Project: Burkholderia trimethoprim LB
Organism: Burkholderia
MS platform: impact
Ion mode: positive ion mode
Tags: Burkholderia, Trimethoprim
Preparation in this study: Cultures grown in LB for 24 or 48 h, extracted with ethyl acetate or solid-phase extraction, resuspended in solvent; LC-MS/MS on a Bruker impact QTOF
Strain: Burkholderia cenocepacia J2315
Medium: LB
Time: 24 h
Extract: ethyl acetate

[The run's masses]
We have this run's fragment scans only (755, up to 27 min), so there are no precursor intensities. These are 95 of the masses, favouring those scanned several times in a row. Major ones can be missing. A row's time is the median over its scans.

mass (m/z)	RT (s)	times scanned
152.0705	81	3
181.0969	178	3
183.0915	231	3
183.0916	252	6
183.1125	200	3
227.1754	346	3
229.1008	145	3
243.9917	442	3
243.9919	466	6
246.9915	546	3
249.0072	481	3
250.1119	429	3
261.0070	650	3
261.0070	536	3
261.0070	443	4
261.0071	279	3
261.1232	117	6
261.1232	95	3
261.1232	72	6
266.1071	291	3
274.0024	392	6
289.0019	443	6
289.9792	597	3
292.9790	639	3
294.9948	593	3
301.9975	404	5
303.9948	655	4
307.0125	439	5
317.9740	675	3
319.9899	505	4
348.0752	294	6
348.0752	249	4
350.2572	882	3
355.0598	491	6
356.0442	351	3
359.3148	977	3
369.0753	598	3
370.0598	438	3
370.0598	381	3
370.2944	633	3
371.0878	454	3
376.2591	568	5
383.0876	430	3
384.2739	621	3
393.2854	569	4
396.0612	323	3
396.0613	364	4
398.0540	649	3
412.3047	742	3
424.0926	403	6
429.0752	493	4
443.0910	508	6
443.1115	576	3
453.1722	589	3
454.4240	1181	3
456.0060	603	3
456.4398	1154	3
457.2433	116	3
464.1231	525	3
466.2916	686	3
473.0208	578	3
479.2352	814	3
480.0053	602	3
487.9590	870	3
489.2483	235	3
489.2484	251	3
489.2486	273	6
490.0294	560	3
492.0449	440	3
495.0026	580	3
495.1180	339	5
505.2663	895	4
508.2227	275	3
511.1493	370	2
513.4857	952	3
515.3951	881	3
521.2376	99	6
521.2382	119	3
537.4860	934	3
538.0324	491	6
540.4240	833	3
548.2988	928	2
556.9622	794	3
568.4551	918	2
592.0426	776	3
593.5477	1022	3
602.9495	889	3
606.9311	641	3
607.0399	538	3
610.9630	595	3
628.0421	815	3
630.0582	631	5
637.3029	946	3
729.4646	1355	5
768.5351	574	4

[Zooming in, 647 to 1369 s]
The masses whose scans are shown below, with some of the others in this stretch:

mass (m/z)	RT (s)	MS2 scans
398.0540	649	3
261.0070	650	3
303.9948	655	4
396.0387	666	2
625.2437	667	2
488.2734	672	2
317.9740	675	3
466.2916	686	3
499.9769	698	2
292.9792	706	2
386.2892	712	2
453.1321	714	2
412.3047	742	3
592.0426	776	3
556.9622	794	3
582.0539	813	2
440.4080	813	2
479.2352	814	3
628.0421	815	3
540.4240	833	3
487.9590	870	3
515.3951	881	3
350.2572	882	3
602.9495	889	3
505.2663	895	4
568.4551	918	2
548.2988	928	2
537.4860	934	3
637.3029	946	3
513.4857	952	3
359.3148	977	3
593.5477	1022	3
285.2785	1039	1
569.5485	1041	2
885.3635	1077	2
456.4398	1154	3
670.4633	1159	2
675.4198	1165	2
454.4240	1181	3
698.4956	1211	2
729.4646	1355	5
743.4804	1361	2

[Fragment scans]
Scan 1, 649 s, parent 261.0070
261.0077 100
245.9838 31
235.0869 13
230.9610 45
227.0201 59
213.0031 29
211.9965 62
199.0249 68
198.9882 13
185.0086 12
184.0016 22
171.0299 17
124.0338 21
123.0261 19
Likely formula C10H12O2S3 ([M+H]+, ion C10H13O2S3+). Estimated probability 1.00. Class: Organooxygen compounds.
Fragment ions: m/z 123.0261 C7H7S+ | m/z 124.0338 C7H8S+• | m/z 171.0299 C8H11S2+ (loss of C2H2O2S) | m/z 184.0016 C8H8OS2+• | m/z 185.0086 C8H9OS2+ (loss of C2H4OS) | m/z 198.9882 C8H7O2S2+ (loss of C2H6S) | m/z 199.0249 C9H11OS2+ (loss of CH2OS) | m/z 211.9965 C9H8O2S2+• | m/z 213.0031 C9H9O2S2+ (loss of CH4S) | m/z 227.0201 C10H11O2S2+ (loss of H2S) | m/z 230.9610 C8H7O2S3+ (loss of C2H6) | m/z 245.9838 C9H10O2S3+• | m/z 261.0077 C10H13O2S3+ (precursor)

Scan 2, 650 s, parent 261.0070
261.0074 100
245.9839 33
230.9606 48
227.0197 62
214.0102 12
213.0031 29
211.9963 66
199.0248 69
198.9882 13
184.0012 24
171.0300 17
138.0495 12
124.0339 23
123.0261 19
Composition C10H13O2S3+; not identified further. Estimated probability 1.00. Class: Organooxygen compounds.
Fragment ions: m/z 123.0261 C7H7S+ | m/z 124.0339 C7H8S+• | m/z 138.0495 C8H10S+• | m/z 171.0300 C8H11S2+ (loss of C2H2O2S) | m/z 184.0012 C8H8OS2+• | m/z 198.9882 C8H7O2S2+ (loss of C2H6S) | m/z 199.0248 C9H11OS2+ (loss of CH2OS) | m/z 211.9963 C9H8O2S2+• | m/z 213.0031 C9H9O2S2+ (loss of CH4S) | m/z 227.0197 C10H11O2S2+ (loss of H2S) | m/z 230.9606 C8H7O2S3+ (loss of C2H6) | m/z 245.9839 C9H10O2S3+• | m/z 261.0074 C10H13O2S3+ (precursor)

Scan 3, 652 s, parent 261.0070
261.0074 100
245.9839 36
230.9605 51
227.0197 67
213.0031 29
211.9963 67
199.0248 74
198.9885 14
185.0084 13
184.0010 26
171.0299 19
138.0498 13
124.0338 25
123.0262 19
Likely formula C10H12O2S3 ([M+H]+, ion C10H13O2S3+). Estimated probability 1.00. Class: Organooxygen compounds.
Fragment ions: m/z 123.0262 C7H7S+ | m/z 124.0338 C7H8S+• | m/z 138.0498 C8H10S+• | m/z 171.0299 C8H11S2+ (loss of C2H2O2S) | m/z 184.0010 C8H8OS2+• | m/z 185.0084 C8H9OS2+ (loss of C2H4OS) | m/z 198.9885 C8H7O2S2+ (loss of C2H6S) | m/z 199.0248 C9H11OS2+ (loss of CH2OS) | m/z 211.9963 C9H8O2S2+• | m/z 213.0031 C9H9O2S2+ (loss of CH4S) | m/z 227.0197 C10H11O2S2+ (loss of H2S) | m/z 230.9605 C8H7O2S3+ (loss of C2H6) | m/z 245.9839 C9H10O2S3+• | m/z 261.0074 C10H13O2S3+ (precursor)

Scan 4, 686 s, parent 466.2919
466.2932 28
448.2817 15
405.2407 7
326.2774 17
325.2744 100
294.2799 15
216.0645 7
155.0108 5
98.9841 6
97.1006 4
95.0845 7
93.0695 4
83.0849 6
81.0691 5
Lipid: LPE 17:1 (C22H44NO7P, [M+H]+).
Fragment ions: m/z 81.0691 C6H9+ | m/z 83.0849 C6H11+ | m/z 97.1006 C7H13+ | m/z 98.9841 H4O4P+ | m/z 155.0108 C3H8O5P+ | m/z 294.2799 C19H36NO+ | m/z 325.2744 C20H37O3+ | m/z 405.2407 C20H38O6P+ (loss of C2H7NO) | m/z 448.2817 C22H43NO6P+ (loss of H2O) | m/z 466.2932 C22H45NO7P+ (precursor)

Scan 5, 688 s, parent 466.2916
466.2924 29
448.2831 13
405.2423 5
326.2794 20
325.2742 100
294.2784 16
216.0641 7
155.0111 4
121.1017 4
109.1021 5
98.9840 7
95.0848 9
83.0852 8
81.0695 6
lysophosphatidylethanolamine; LPE 17:1; C22H44NO7P; [M+H]+.
Fragment ions: m/z 81.0695 C6H9+ | m/z 83.0852 C6H11+ | m/z 95.0848 C7H11+ | m/z 98.9840 H4O4P+ | m/z 109.1021 C8H13+ | m/z 121.1017 C9H13+ | m/z 155.0111 C3H8O5P+ | m/z 216.0641 C5H15NO6P+ | m/z 294.2784 C19H36NO+ | m/z 325.2742 C20H37O3+ | m/z 448.2831 C22H43NO6P+ (loss of H2O) | m/z 466.2924 C22H45NO7P+ (precursor)

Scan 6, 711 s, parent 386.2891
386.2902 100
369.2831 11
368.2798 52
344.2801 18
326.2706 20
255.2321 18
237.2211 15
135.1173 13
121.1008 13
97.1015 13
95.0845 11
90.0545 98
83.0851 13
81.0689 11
Likely formula C21H39NO5 ([M+H]+, ion C21H40NO5+). Estimated probability 0.98.
Fragment ions: m/z 83.0851 C6H11+ | m/z 90.0545 C3H8NO2+ | m/z 97.1015 C7H13+ | m/z 121.1008 C9H13+ | m/z 135.1173 C10H15+ | m/z 237.2211 C16H29O+ | m/z 255.2321 C16H31O2+ | m/z 344.2801 C19H38NO4+ (loss of C2H2O) | m/z 368.2798 C21H38NO4+ (loss of H2O) | m/z 386.2902 C21H40NO5+ (precursor)

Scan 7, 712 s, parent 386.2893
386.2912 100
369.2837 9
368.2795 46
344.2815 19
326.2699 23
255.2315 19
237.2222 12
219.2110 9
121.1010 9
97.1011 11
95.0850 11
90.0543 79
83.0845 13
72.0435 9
Likely formula C21H39NO5 ([M+H]+, ion C21H40NO5+). Estimated probability 0.98.
Fragment ions: m/z 72.0435 C3H6NO+ | m/z 90.0543 C3H8NO2+ | m/z 95.0850 C7H11+ | m/z 97.1011 C7H13+ | m/z 121.1010 C9H13+ | m/z 219.2110 C16H27+ | m/z 237.2222 C16H29O+ | m/z 255.2315 C16H31O2+ | m/z 326.2699 C19H36NO3+ (loss of C2H4O2) | m/z 368.2795 C21H38NO4+ (loss of H2O) | m/z 386.2912 C21H40NO5+ (precursor)

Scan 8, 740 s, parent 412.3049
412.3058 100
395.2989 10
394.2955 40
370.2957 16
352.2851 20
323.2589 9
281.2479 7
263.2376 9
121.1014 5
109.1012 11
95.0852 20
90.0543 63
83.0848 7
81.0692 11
Composition C23H42NO5+; not identified further. Estimated probability 0.99.
Fragment ions: m/z 81.0692 C6H9+ | m/z 83.0848 C6H11+ | m/z 90.0543 C3H8NO2+ | m/z 95.0852 C7H11+ | m/z 109.1012 C8H13+ | m/z 121.1014 C9H13+ | m/z 263.2376 C18H31O+ | m/z 281.2479 C18H33O2+ | m/z 323.2589 C20H35O3+ (loss of C3H7NO2) | m/z 352.2851 C21H38NO3+ (loss of C2H4O2) | m/z 370.2957 C21H40NO4+ (loss of C2H2O) | m/z 394.2955 C23H40NO4+ (loss of H2O) | m/z 412.3058 C23H42NO5+ (precursor)

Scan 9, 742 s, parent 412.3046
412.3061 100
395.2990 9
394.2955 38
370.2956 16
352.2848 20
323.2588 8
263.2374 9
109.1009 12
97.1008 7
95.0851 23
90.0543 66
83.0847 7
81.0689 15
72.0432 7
Composition C23H42NO5+; not identified further. Estimated probability 0.99. Class: Carboxylic acids and derivatives.
Fragment ions: m/z 81.0689 C6H9+ | m/z 83.0847 C6H11+ | m/z 90.0543 C3H8NO2+ | m/z 95.0851 C7H11+ | m/z 97.1008 C7H13+ | m/z 109.1009 C8H13+ | m/z 263.2374 C18H31O+ | m/z 323.2588 C20H35O3+ (loss of C3H7NO2) | m/z 352.2848 C21H38NO3+ (loss of C2H4O2) | m/z 370.2956 C21H40NO4+ (loss of C2H2O) | m/z 394.2955 C23H40NO4+ (loss of H2O) | m/z 412.3061 C23H42NO5+ (precursor)

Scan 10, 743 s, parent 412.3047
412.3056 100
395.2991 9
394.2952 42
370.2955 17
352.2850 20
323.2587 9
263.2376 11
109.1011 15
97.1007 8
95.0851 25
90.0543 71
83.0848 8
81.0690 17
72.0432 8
Composition C23H42NO5+; not identified further. Estimated probability 0.99.
Fragment ions: m/z 81.0690 C6H9+ | m/z 83.0848 C6H11+ | m/z 90.0543 C3H8NO2+ | m/z 95.0851 C7H11+ | m/z 97.1007 C7H13+ | m/z 109.1011 C8H13+ | m/z 263.2376 C18H31O+ | m/z 323.2587 C20H35O3+ (loss of C3H7NO2) | m/z 352.2850 C21H38NO3+ (loss of C2H4O2) | m/z 370.2955 C21H40NO4+ (loss of C2H2O) | m/z 394.2952 C23H40NO4+ (loss of H2O) | m/z 412.3056 C23H42NO5+ (precursor)

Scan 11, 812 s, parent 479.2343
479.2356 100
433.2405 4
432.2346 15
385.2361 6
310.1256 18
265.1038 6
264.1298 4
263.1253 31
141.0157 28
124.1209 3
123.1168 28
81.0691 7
Likely formula C22H36N2O8 ([M+Na]+, ion C22H36N2NaO8+). Estimated probability 0.93. Class: Prenol lipids.
Fragment ions: m/z 81.0691 C6H9+ | m/z 123.1168 C9H15+ | m/z 141.0157 C4H6NaO4+ | m/z 263.1253 C13H20NaO4+ | m/z 310.1256 C13H21NNaO6+ | m/z 479.2356 C22H36N2NaO8+ (precursor)

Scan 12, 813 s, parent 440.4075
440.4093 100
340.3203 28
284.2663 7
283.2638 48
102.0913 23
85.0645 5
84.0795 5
Likely formula C27H53NO3 ([M+H]+, ion C27H54NO3+). Estimated probability 0.95.
Fragment ions: m/z 85.0645 C5H9O+ | m/z 102.0913 C5H12NO+ | m/z 283.2638 C18H35O2+ | m/z 340.3203 C21H42NO2+ | m/z 440.4093 C27H54NO3+ (precursor)
Chance of each structure for C27H53NO3 [M+H]+: CCCCCCCCCCCCCCCC(=O)OCCN1C(C)(C)CC(O)CC1(C)C (in silico), p=0.20 | other, p=0.80

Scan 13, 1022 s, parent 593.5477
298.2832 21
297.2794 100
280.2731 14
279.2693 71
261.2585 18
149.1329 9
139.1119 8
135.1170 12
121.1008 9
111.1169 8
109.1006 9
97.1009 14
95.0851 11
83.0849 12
Composition C38H73O4+; not identified further. Estimated probability 0.98.
Fragment ions: m/z 83.0849 C6H11+ | m/z 95.0851 C7H11+ | m/z 97.1009 C7H13+ | m/z 109.1006 C8H13+ | m/z 111.1169 C8H15+ | m/z 121.1008 C9H13+ | m/z 135.1170 C10H15+ | m/z 139.1119 C9H15O+ | m/z 149.1329 C11H17+ | m/z 261.2585 C19H33+ | m/z 279.2693 C19H35O+ | m/z 297.2794 C19H37O2+

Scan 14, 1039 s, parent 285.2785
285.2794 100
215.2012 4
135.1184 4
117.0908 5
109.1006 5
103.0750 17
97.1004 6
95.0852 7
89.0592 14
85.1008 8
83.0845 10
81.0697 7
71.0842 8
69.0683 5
Tentatively stearic acid, CCCCCCCCCCCCCCCCCC(=O)O or a related isomer (C18H36O2, [M+H]+). Estimated probability 0.56.
Fragment ions: m/z 81.0697 C6H9+ | m/z 85.1008 C6H13+ | m/z 95.0852 C7H11+ | m/z 97.1004 C7H13+ | m/z 103.0750 C5H11O2+ | m/z 109.1006 C8H13+ | m/z 117.0908 C6H13O2+ | m/z 215.2012 C13H27O2+ (loss of C5H10) | m/z 285.2794 C18H37O2+ (precursor)

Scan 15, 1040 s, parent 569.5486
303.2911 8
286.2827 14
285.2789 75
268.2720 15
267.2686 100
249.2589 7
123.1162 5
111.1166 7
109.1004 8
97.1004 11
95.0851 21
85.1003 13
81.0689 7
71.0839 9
Elutes with scan 14, and the two masses fit one molecule, C18H36O2, as [M+H]+ there and [2M+H]+ here. The ion is then C36H73O4+.
Fragment ions: m/z 81.0689 C6H9+ | m/z 85.1003 C6H13+ | m/z 95.0851 C7H11+ | m/z 97.1004 C7H13+ | m/z 109.1004 C8H13+ | m/z 111.1166 C8H15+ | m/z 123.1162 C9H15+ | m/z 267.2686 C18H35O+ | m/z 285.2789 C18H37O2+

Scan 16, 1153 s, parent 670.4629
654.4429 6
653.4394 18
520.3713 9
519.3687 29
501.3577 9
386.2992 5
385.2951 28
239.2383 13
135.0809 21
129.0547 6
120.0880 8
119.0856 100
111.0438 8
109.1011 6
Tentative formulas, best first: C35H64N3O9+ 0.86. The first would be C35H60N2O9 as [M+NH4]+. If C35H64N3O9+: fragment formulas: 653.4394 C35H61N2O9+, 519.3687 C31H51O6+, 385.2951 C22H41O5+, 135.0809 C9H11O+, 129.0547 C6H9O3+, 119.0856 C9H11+, 111.0438 C6H7O2+, 109.1011 C8H13+. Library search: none.

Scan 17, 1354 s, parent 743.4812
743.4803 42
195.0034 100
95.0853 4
Likely formula C38H73O10P ([M+Na]+, ion C38H73NaO10P+). Estimated probability 0.72.
Fragment ions: m/z 95.0853 C7H11+ | m/z 195.0034 C3H9NaO6P+ | m/z 743.4803 C38H73NaO10P+ (precursor)

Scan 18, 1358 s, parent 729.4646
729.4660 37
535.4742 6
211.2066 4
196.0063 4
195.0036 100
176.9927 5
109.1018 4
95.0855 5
Likely formula C37H71O10P ([M+Na]+, ion C37H71NaO10P+). Estimated probability 0.99. Class: Glycerophospholipids.
Fragment ions: m/z 95.0855 C7H11+ | m/z 176.9927 C3H7NaO5P+ | m/z 195.0036 C3H9NaO6P+ | m/z 211.2066 C14H27O+ | m/z 535.4742 C34H63O4+ | m/z 729.4660 C37H71NaO10P+ (precursor)

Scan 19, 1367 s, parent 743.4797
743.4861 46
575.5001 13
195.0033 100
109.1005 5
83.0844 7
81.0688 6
Ion formula probably C38H73NaO10P+.
Fragment ions: m/z 109.1005 C8H13+ | m/z 195.0033 C3H9NaO6P+ | m/z 575.5001 C35H68NaO4+ | m/z 743.4861 C38H73NaO10P+ (precursor)

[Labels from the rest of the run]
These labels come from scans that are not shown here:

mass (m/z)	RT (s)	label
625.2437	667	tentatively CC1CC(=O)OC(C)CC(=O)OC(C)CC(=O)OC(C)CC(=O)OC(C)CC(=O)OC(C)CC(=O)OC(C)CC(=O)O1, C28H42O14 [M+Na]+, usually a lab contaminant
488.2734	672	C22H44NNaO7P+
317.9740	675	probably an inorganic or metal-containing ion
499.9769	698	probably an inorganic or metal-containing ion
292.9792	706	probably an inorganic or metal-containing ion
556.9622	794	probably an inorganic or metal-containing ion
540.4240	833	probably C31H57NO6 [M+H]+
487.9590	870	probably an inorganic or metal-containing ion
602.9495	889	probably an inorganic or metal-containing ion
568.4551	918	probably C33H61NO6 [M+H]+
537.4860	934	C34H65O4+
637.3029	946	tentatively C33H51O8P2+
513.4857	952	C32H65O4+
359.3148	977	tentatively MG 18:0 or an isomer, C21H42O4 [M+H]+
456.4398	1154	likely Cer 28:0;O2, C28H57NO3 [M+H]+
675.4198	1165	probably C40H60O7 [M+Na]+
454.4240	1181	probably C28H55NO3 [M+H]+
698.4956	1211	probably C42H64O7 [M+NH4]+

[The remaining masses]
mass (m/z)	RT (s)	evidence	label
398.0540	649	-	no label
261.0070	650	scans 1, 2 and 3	probably C10H12O2S3 [M+H]+
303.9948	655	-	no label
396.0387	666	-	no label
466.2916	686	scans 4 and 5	LPE 17:1, C22H44NO7P [M+H]+
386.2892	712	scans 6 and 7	probably C21H39NO5 [M+H]+
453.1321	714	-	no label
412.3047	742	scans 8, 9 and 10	C23H42NO5+
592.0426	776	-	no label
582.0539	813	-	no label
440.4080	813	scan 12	probably C27H53NO3 [M+H]+
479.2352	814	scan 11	probably C22H36N2O8 [M+Na]+
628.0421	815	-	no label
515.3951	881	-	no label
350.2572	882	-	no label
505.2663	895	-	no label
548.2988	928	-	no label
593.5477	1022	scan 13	C38H73O4+
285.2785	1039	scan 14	tentatively stearic acid or an isomer, C18H36O2 [M+H]+
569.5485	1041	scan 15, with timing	probably [2M+H]+ of the molecule that gives 285.2785 (tentatively stearic acid or an isomer)
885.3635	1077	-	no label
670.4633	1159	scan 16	no label
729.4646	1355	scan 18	probably C37H71O10P [M+Na]+
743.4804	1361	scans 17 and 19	probably C38H73O10P [M+Na]+

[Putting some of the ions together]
- At 1039 s, 2 masses probably come from one molecule, tentatively stearic acid or an isomer (C18H36O2): 285.2785 [M+H]+ and 569.5485 [2M+H]+.